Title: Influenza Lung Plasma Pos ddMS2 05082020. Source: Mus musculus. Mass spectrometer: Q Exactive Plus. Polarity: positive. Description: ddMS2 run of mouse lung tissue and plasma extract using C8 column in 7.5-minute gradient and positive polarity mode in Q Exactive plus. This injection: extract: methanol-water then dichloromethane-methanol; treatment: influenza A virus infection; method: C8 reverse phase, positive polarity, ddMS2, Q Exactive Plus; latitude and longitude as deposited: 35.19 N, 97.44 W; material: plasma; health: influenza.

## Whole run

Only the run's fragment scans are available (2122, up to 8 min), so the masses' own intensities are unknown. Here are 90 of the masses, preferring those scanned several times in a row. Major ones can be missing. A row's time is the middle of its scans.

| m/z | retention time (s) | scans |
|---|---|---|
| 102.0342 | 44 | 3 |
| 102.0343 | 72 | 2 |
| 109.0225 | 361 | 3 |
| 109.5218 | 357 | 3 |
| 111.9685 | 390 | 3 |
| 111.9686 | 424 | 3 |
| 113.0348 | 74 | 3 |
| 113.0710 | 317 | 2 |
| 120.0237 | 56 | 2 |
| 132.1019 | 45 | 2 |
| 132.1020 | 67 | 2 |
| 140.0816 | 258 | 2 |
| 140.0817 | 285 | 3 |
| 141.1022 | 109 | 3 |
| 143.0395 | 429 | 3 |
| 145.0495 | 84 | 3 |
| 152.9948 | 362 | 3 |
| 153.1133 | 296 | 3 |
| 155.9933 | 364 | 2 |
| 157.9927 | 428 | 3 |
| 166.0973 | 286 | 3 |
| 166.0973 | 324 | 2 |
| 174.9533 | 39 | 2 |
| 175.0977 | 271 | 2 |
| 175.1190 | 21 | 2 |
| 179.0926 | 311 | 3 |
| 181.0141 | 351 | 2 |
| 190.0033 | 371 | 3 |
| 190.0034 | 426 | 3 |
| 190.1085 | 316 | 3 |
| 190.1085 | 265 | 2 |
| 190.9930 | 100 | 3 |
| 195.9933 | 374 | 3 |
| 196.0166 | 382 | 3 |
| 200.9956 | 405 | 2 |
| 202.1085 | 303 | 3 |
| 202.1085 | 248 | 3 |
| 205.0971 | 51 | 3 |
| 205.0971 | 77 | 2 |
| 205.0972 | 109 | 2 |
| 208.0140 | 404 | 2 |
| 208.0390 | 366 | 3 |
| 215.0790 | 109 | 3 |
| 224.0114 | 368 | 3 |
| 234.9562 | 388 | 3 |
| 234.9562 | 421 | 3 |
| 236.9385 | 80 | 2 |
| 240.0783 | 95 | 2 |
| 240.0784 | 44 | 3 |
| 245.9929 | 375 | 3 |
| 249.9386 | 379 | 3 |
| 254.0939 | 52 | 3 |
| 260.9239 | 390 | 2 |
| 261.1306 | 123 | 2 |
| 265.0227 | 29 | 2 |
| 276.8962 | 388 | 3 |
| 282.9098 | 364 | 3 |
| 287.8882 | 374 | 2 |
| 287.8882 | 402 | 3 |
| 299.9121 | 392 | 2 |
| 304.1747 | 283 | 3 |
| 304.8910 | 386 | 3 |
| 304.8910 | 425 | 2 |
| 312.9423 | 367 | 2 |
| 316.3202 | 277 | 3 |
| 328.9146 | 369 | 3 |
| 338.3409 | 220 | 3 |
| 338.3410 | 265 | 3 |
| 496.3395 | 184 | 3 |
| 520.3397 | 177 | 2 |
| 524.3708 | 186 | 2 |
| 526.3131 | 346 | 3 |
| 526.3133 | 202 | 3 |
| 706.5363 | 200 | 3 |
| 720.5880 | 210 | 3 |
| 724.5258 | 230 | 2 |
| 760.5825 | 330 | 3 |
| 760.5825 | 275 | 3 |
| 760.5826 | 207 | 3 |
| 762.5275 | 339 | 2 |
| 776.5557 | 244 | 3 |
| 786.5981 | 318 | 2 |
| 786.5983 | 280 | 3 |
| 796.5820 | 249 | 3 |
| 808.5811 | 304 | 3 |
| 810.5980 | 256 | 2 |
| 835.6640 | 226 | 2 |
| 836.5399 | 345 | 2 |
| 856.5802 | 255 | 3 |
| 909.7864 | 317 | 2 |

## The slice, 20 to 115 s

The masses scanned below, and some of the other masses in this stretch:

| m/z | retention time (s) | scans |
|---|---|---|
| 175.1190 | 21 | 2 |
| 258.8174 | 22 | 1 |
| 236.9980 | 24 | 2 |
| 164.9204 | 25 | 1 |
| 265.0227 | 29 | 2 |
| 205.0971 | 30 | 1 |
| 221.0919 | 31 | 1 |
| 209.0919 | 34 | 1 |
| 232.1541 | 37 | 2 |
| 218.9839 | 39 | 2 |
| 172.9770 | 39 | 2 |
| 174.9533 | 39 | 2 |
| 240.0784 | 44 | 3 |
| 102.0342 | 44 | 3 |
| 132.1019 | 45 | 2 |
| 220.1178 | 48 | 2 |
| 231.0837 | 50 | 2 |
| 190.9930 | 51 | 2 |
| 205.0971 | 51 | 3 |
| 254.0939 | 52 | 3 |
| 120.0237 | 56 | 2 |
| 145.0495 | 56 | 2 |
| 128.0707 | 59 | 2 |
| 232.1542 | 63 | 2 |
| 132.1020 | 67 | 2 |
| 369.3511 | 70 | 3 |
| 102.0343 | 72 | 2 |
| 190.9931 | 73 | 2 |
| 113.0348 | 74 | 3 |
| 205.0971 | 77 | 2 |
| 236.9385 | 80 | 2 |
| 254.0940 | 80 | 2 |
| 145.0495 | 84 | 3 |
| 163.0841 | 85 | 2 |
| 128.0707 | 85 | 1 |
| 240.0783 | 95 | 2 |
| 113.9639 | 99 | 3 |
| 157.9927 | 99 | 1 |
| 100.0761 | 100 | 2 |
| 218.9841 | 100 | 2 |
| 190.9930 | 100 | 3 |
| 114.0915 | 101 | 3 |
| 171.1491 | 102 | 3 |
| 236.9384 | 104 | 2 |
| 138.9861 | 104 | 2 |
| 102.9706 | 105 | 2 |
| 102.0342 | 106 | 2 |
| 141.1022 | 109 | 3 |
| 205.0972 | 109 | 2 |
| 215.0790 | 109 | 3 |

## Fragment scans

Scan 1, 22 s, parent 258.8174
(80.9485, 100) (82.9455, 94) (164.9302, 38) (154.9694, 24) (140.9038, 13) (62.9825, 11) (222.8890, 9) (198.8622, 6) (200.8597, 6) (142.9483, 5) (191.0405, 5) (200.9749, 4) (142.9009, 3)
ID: Likely inorganic or metal-containing ion. (p = 0.80)

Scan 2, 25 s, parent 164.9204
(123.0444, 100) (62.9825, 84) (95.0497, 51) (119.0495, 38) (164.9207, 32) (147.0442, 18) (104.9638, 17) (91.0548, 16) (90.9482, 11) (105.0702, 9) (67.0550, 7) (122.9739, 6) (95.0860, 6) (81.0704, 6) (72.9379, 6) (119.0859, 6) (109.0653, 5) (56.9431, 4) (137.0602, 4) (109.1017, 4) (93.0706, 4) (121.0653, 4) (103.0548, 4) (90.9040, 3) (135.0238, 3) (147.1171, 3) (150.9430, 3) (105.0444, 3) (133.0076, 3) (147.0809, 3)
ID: Formula: undetermined. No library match.

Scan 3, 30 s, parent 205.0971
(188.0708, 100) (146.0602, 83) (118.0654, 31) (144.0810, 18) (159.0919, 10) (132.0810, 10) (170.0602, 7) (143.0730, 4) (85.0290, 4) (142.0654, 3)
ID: Putatively Tryptophan (C11H12N2O2, [M+H]+): NC(Cc1c[nH]c2ccccc12)C(=O)O Alternative with the same formula: O=C(O)CNCc1c[nH]c2ccccc12.
Peaks: 118.0654: C8H8N+ (C3H5NO2 lost); 132.0810: C9H10N+ (C2H3NO2 lost); 142.0654: C10H8N+ (CH5NO2 lost); 144.0810: C10H10N+ (CH3NO2 lost); 146.0602: C9H8NO+ (C2H5NO lost); 159.0919: C10H11N2+ (CH2O2 lost); 170.0602: C11H8NO+ (H2O + NH3 lost); 188.0708: C11H10NO2+ (NH3 lost)

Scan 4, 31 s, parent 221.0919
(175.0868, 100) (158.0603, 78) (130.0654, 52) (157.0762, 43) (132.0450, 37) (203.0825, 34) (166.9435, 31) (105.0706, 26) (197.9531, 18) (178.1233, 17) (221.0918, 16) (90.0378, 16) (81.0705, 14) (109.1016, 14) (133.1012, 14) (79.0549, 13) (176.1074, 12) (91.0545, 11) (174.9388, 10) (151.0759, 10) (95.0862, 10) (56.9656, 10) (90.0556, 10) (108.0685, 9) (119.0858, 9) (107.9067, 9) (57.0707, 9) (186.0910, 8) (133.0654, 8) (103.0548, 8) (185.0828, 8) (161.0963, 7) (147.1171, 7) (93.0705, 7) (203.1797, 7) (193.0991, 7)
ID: Ion C11H13N2O3+, likely [M+H]+ of C11H12N2O3; structure open. (p = 0.85).
Candidates for C11H12N2O3 [M+H]+, with the chance of each: 0.45 Oxindolylalanine, NC(CC1C(=O)Nc2ccccc21)C(=O)O; 0.05 2-amino-3-(3-hydroxyindol-3-yl)propanoic acid, NC(CC1(O)C=Nc2ccccc21)C(=O)O; 0.04 2-[(2-oxo-1,3-dihydroindol-3-yl)amino]propanoic acid, CC(NC1C(=O)Nc2ccccc21)C(=O)O; 0.46 not listed
Peaks: 57.0707: C4H9+; 79.0549: C6H7+; 81.0705: C6H9+; 90.0556: C3H8NO2+; 91.0545: C7H7+; 93.0705: C7H9+; 95.0862: C7H11+; 103.0548: C8H7+; 105.0706: C8H9+; 109.1016: C8H13+; 119.0858: C9H11+; 130.0654: C9H8N+ (C2H5NO3 lost); 132.0450: C8H6NO+ (C3H7NO2 lost); 133.0654: C9H9O+ (C2H4N2O2 lost); 133.1012: C10H13+ (CN2O3 lost); 151.0759: C9H11O2+ (C2H2N2O lost); 157.0762: C10H9N2+ (CH2O2 + H2O lost); 158.0603: C10H8NO+ (CH5NO2 lost); 175.0868: C10H11N2O+ (CH2O2 lost); 193.0991: C10H13N2O2+ (CO lost); 203.0825: C11H11N2O2+ (H2O lost); 221.0918: C11H13N2O3+ (precursor)

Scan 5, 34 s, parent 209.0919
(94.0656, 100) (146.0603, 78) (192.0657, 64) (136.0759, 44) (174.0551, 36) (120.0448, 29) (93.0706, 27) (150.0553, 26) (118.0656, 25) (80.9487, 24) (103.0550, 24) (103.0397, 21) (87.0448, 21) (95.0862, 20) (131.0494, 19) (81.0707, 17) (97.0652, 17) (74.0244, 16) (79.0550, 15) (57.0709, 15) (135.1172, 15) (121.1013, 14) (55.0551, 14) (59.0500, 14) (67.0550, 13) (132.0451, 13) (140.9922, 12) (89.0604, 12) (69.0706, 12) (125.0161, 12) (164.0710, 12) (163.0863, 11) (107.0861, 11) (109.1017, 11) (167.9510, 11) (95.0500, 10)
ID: Formula C10H12N2O3, ion [M+H]+. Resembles Kynurenine (Nc1ccccc1C(=O)CC(N)C(=O)O) but not peak for peak; possibly an isomer.
Peaks: 74.0244: C2H4NO2+; 94.0656: C6H8N+; 118.0656: C8H8N+ (C2H5NO3 lost); 120.0448: C7H6NO+ (C3H7NO2 lost); 132.0451: C8H6NO+ (C2H7NO2 lost); 136.0759: C8H10NO+ (C2H3NO2 lost); 146.0603: C9H8NO+ (CH5NO2 lost); 150.0553: C8H8NO2+ (C2H5NO lost); 163.0863: C9H11N2O+ (CH2O2 lost); 164.0710: C9H10NO2+ (CH3NO lost); 174.0551: C10H8NO2+ (H2O + NH3 lost); 192.0657: C10H10NO3+ (NH3 lost)

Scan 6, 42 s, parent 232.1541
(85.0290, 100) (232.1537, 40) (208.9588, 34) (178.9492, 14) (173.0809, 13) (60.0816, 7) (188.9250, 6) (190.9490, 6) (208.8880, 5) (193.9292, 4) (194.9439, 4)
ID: acylcarnitine; CAR 4:0; C11H21NO4; [M+H]+.
Peaks: 60.0816: C3H10N+; 85.0290: C4H5O2+; 173.0809: C8H13O4+ (C3H9N lost); 232.1537: C11H22NO4+ (precursor)

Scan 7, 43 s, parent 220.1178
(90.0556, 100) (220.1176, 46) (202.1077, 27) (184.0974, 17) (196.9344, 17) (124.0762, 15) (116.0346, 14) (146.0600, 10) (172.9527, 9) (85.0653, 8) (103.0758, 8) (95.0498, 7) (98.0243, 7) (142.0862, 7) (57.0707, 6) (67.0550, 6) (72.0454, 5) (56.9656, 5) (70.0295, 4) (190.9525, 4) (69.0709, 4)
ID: Formula C9H17NO5, ion [M+H]+. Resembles pantothenic acid (OC(=O)CCNC(=O)C(O)C(C)(C)CO) but not peak for peak; possibly an isomer.
Peaks: 57.0707: C4H9+; 67.0550: C5H7+; 69.0709: C5H9+; 70.0295: C3H4NO+; 72.0454: C3H6NO+; 85.0653: C5H9O+; 90.0556: C3H8NO2+; 95.0498: C6H7O+; 98.0243: C4H4NO2+; 103.0758: C5H11O2+; 116.0346: C4H6NO3+; 124.0762: C7H10NO+; 142.0862: C7H12NO2+ (C2H6O3 lost); 184.0974: C9H14NO3+ (2 H2O lost); 202.1077: C9H16NO4+ (H2O lost); 220.1176: C9H18NO5+ (precursor)

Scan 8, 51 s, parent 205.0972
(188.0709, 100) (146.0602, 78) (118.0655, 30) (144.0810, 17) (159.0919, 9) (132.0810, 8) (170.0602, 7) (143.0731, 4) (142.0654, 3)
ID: [M+H]+, C11H12N2O2, NC(Cc1c[nH]c2ccccc12)C(=O)O, Tryptophan [level 2] The spectrum does not separate it from O=C(O)CNCc1c[nH]c2ccccc12.
Peaks: 118.0655: C8H8N+ (C3H5NO2 lost); 132.0810: C9H10N+ (C2H3NO2 lost); 142.0654: C10H8N+ (CH5NO2 lost); 144.0810: C10H10N+ (CH3NO2 lost); 146.0602: C9H8NO+ (C2H5NO lost); 159.0919: C10H11N2+ (CH2O2 lost); 170.0602: C11H8NO+ (H2O + NH3 lost); 188.0709: C11H10NO2+ (NH3 lost)

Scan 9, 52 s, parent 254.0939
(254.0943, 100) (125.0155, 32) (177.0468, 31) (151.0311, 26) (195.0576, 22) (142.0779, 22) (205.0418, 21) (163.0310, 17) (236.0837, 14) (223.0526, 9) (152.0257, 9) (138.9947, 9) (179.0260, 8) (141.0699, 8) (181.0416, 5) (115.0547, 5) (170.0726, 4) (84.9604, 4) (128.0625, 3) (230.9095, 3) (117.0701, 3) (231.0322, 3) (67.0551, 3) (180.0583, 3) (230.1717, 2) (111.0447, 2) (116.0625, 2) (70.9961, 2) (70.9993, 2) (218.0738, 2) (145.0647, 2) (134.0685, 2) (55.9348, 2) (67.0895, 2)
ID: Ion C13H17ClNO2+, likely [M+H]+ of C13H16ClNO2; structure open. (p = 0.99). Class: Benzene and substituted derivatives.
Candidates for C13H16ClNO2 [M+H]+, with the chance of each: 0.35 Cyclohexanone, 2-(2-chlorophenyl)-6-hydroxy-2-(methylamino), CNC1(c2ccccc2Cl)CCCC(O)C1=O; 0.12 4-Hydroxyketamine, CNC1(c2ccccc2Cl)CC(O)CCC1=O; 0.11 CNC1(c2ccccc2Cl)CCC(O)CC1=O; 0.42 not listed
Peaks: 67.0551: C5H7+; 111.0447: C6H7O2+; 115.0547: C9H7+; 117.0701: C9H9+; 125.0155: C7H6Cl+; 128.0625: C10H8+•; 138.9947: C7H4ClO+; 141.0699: C11H9+; 142.0779: C11H10+•; 145.0647: C10H9O+; 151.0311: C9H8Cl+; 163.0310: C10H8Cl+ (C3H9NO2 lost); 170.0726: C12H10O+•; 177.0468: C11H10Cl+ (C2H7NO2 lost); 179.0260: C10H8ClO+ (C3H9NO lost); 180.0583: C10H11ClN+ (C3H6O2 lost); 181.0416: C10H10ClO+ (C3H7NO lost); 195.0576: C11H12ClO+ (C2H5NO lost); 205.0418: C12H10ClO+; 218.0738: C13H13ClN+ (2 H2O lost); 223.0526: C12H12ClO2+ (CH5N lost); 236.0837: C13H15ClNO+ (H2O lost); 254.0943: C13H17ClNO2+ (precursor)

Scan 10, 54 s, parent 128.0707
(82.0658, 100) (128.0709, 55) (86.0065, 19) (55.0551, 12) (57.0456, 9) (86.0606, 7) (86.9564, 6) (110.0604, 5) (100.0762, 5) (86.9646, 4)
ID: The ion is C6H10NO2+. (p = 1.00).
Peaks: 55.0551: C4H7+ (C2H3NO2 lost); 82.0658: C5H8N+ (CH2O2 lost); 86.0606: C4H8NO+ (C2H2O lost); 100.0762: C5H10NO+ (CO lost); 110.0604: C6H8NO+ (H2O lost); 128.0709: C6H10NO2+ (precursor)

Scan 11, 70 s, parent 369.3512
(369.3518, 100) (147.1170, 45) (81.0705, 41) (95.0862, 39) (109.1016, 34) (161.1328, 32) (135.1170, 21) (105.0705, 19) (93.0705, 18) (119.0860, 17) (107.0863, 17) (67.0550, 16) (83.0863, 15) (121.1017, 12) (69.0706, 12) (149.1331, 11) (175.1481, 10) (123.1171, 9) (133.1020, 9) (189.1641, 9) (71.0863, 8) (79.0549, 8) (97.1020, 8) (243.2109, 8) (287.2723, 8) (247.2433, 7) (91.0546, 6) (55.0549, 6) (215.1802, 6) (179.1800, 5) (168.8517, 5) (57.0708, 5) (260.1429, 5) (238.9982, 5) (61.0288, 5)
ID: The ion is C27H45+. (p = 1.00). Class: Steroids and steroid derivatives.
Peaks: 55.0549: C4H7+; 57.0708: C4H9+; 67.0550: C5H7+; 69.0706: C5H9+; 71.0863: C5H11+; 79.0549: C6H7+; 81.0705: C6H9+; 83.0863: C6H11+; 91.0546: C7H7+; 93.0705: C7H9+; 95.0862: C7H11+; 97.1020: C7H13+; 105.0705: C8H9+; 107.0863: C8H11+; 109.1016: C8H13+; 119.0860: C9H11+; 121.1017: C9H13+; 123.1171: C9H15+; 133.1020: C10H13+; 135.1170: C10H15+; 147.1170: C11H15+; 149.1331: C11H17+; 161.1328: C12H17+; 175.1481: C13H19+; 179.1800: C13H23+; 189.1641: C14H21+; 215.1802: C16H23+; 243.2109: C18H27+; 247.2433: C18H31+; 369.3518: C27H45+ (precursor)

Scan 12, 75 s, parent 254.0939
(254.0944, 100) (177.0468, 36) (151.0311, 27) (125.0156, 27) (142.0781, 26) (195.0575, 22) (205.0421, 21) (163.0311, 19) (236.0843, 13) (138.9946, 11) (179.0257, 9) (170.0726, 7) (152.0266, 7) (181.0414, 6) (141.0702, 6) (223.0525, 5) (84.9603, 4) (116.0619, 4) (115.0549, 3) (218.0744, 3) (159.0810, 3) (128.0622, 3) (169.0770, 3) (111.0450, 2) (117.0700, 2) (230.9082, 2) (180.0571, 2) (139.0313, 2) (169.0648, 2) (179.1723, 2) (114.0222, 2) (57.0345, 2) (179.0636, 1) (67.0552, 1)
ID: Ion C13H17ClNO2+, likely [M+H]+ of C13H16ClNO2; structure open. (p = 0.99). Class: Benzene and substituted derivatives.
Candidates for C13H16ClNO2 [M+H]+, with the chance of each: 0.35 Cyclohexanone, 2-(2-chlorophenyl)-6-hydroxy-2-(methylamino), CNC1(c2ccccc2Cl)CCCC(O)C1=O; 0.12 4-Hydroxyketamine, CNC1(c2ccccc2Cl)CC(O)CCC1=O; 0.11 CNC1(c2ccccc2Cl)CCC(O)CC1=O; 0.42 not listed
Peaks: 57.0345: C3H5O+; 111.0450: C6H7O2+; 115.0549: C9H7+; 117.0700: C9H9+; 125.0156: C7H6Cl+; 138.9946: C7H4ClO+; 139.0313: C8H8Cl+; 141.0702: C11H9+; 142.0781: C11H10+•; 151.0311: C9H8Cl+; 152.0266: C8H7ClN+; 159.0810: C11H11O+ (C2H6ClNO lost); 163.0311: C10H8Cl+ (C3H9NO2 lost); 170.0726: C12H10O+•; 177.0468: C11H10Cl+ (C2H7NO2 lost); 179.0257: C10H8ClO+ (C3H9NO lost); 181.0414: C10H10ClO+ (C3H7NO lost); 195.0575: C11H12ClO+ (C2H5NO lost); 205.0421: C12H10ClO+; 218.0744: C13H13ClN+ (2 H2O lost); 223.0525: C12H12ClO2+ (CH5N lost); 236.0843: C13H15ClNO+ (H2O lost); 254.0944: C13H17ClNO2+ (precursor)

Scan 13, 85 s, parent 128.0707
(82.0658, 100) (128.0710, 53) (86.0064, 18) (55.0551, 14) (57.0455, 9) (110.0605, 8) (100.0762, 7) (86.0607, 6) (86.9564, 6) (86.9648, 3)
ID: The ion is C6H10NO2+. (p = 1.00).
Peaks: 55.0551: C4H7+ (C2H3NO2 lost); 82.0658: C5H8N+ (CH2O2 lost); 86.0607: C4H8NO+ (C2H2O lost); 100.0762: C5H10NO+ (CO lost); 110.0605: C6H8NO+ (H2O lost); 128.0710: C6H10NO2+ (precursor)

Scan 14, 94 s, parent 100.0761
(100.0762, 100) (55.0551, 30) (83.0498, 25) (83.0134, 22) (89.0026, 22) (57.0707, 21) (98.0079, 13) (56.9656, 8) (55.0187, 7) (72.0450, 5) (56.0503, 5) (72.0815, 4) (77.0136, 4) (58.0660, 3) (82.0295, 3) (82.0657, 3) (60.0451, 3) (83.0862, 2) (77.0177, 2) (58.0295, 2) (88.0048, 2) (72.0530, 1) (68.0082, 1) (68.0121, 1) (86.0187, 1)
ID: The ion is C5H10NO+. (p = 0.92).
Peaks: 55.0187: C3H3O+ (C2H7N lost); 55.0551: C4H7+ (CH3NO lost); 56.0503: C3H6N+ (C2H4O lost); 57.0707: C4H9+ (HNCO lost); 58.0295: C2H4NO+ (C3H6 lost); 58.0660: C3H8N+ (C2H2O lost); 60.0451: C2H6NO+ (C3H4 lost); 72.0450: C3H6NO+ (C2H4 lost); 72.0815: C4H10N+ (CO lost); 82.0657: C5H8N+ (H2O lost); 83.0498: C5H7O+ (NH3 lost); 100.0762: C5H10NO+ (precursor)

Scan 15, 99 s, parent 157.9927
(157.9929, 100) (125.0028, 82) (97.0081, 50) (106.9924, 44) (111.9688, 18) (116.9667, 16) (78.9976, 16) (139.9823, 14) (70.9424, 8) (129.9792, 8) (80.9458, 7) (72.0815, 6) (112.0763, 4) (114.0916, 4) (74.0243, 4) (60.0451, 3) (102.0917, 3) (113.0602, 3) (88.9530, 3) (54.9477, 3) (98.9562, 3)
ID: Neutral losses: H2O to 139.9823. Formula: undetermined. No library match.

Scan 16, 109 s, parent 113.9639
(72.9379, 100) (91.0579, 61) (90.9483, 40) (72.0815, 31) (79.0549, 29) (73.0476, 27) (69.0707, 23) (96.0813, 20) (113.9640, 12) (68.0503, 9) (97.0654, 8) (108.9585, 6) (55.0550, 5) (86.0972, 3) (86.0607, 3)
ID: Reads as iron adduct ion (FeC2H4NO+). (p = 0.97)

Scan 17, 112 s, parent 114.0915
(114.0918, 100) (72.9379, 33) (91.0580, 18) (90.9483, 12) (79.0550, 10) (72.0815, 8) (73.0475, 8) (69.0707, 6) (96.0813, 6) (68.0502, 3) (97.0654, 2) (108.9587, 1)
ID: The ion is C6H12NO+. This scan alone may not settle the call.

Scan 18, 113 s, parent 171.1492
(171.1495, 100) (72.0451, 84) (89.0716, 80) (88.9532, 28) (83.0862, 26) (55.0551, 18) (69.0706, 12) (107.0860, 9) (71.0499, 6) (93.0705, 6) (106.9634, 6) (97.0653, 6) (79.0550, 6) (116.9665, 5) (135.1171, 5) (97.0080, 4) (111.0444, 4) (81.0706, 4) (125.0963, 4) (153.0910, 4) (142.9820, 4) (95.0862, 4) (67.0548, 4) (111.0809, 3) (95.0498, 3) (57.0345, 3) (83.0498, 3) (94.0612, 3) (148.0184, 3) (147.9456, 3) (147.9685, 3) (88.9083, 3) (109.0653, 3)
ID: Ion C9H19N2O+, likely [M+H]+ of C9H18N2O; structure open. (p = 0.89).
Candidates for C9H18N2O [M+H]+, with the chance of each: 0.39 3-Cyclohexyl-1,1-dimethylurea, CN(C)C(=O)NC1CCCCC1; 0.61 not listed
Peaks: 55.0551: C4H7+; 67.0548: C5H7+; 69.0706: C5H9+; 71.0499: C4H7O+; 72.0451: C3H6NO+ (C6H13N lost); 79.0550: C6H7+; 81.0706: C6H9+ (C3H10N2O lost); 83.0862: C6H11+ (C3H8N2O lost); 89.0716: C3H9N2O+ (C6H10 lost); 93.0705: C7H9+; 95.0862: C7H11+ (C2H8N2O lost); 97.0653: C6H9O+ (C3H10N2 lost); 107.0860: C8H11+; 111.0809: C7H11O+ (C2H8N2 lost); 125.0963: C8H13O+ (CH6N2 lost); 171.1495: C9H19N2O+ (precursor)

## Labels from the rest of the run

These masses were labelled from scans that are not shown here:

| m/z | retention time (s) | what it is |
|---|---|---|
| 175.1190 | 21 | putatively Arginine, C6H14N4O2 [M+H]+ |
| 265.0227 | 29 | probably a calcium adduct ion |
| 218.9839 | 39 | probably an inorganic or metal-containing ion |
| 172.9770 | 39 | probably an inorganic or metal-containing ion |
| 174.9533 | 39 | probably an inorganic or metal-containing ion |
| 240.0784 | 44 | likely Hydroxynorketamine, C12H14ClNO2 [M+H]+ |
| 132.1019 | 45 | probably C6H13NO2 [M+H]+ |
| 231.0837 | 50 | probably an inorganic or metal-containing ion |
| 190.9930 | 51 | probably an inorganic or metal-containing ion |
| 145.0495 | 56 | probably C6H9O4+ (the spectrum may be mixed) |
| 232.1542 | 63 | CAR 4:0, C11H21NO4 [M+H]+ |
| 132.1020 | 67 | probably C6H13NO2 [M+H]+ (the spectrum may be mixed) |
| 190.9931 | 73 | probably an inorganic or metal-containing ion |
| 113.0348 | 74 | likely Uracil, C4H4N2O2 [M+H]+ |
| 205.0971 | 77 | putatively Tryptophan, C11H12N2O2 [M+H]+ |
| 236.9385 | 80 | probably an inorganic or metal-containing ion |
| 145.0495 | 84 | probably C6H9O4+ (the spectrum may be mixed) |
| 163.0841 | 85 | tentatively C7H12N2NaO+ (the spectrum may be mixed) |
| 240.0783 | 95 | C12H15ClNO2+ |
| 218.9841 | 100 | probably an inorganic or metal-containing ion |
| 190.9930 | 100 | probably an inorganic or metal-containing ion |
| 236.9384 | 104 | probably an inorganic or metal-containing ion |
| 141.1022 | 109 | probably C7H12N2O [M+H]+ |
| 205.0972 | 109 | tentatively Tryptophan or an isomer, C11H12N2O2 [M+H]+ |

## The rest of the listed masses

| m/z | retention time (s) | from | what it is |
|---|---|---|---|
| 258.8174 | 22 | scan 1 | probably an inorganic or metal-containing ion |
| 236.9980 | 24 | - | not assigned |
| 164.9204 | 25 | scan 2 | not assigned |
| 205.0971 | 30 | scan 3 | putatively Tryptophan or an isomer, C11H12N2O2 [M+H]+ |
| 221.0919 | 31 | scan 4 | probably C11H12N2O3 [M+H]+ |
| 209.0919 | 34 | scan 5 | tentatively Kynurenine or an isomer, C10H12N2O3 [M+H]+ |
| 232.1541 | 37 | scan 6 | CAR 4:0, C11H21NO4 [M+H]+ |
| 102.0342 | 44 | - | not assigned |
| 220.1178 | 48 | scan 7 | tentatively pantothenic acid or an isomer, C9H17NO5 [M+H]+ |
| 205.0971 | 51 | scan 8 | putatively Tryptophan or an isomer, C11H12N2O2 [M+H]+ |
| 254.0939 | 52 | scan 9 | probably C13H16ClNO2 [M+H]+ |
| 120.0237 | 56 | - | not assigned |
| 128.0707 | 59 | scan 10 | C6H10NO2+ |
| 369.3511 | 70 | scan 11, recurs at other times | C27H45+ (perhaps background, or a peak's tail) |
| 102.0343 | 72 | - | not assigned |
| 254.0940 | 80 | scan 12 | probably C13H16ClNO2 [M+H]+ |
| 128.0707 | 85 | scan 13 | C6H10NO2+ |
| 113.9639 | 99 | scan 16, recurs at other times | probably an iron adduct ion (perhaps background, or a peak's tail) |
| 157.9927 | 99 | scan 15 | not assigned |
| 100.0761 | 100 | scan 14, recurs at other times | C5H10NO+ (perhaps background, or a peak's tail) |
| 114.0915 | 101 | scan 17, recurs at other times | probably C6H12NO+ (perhaps background, or a peak's tail) |
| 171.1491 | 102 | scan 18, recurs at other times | probably C9H18N2O [M+H]+ (perhaps background, or a peak's tail) |
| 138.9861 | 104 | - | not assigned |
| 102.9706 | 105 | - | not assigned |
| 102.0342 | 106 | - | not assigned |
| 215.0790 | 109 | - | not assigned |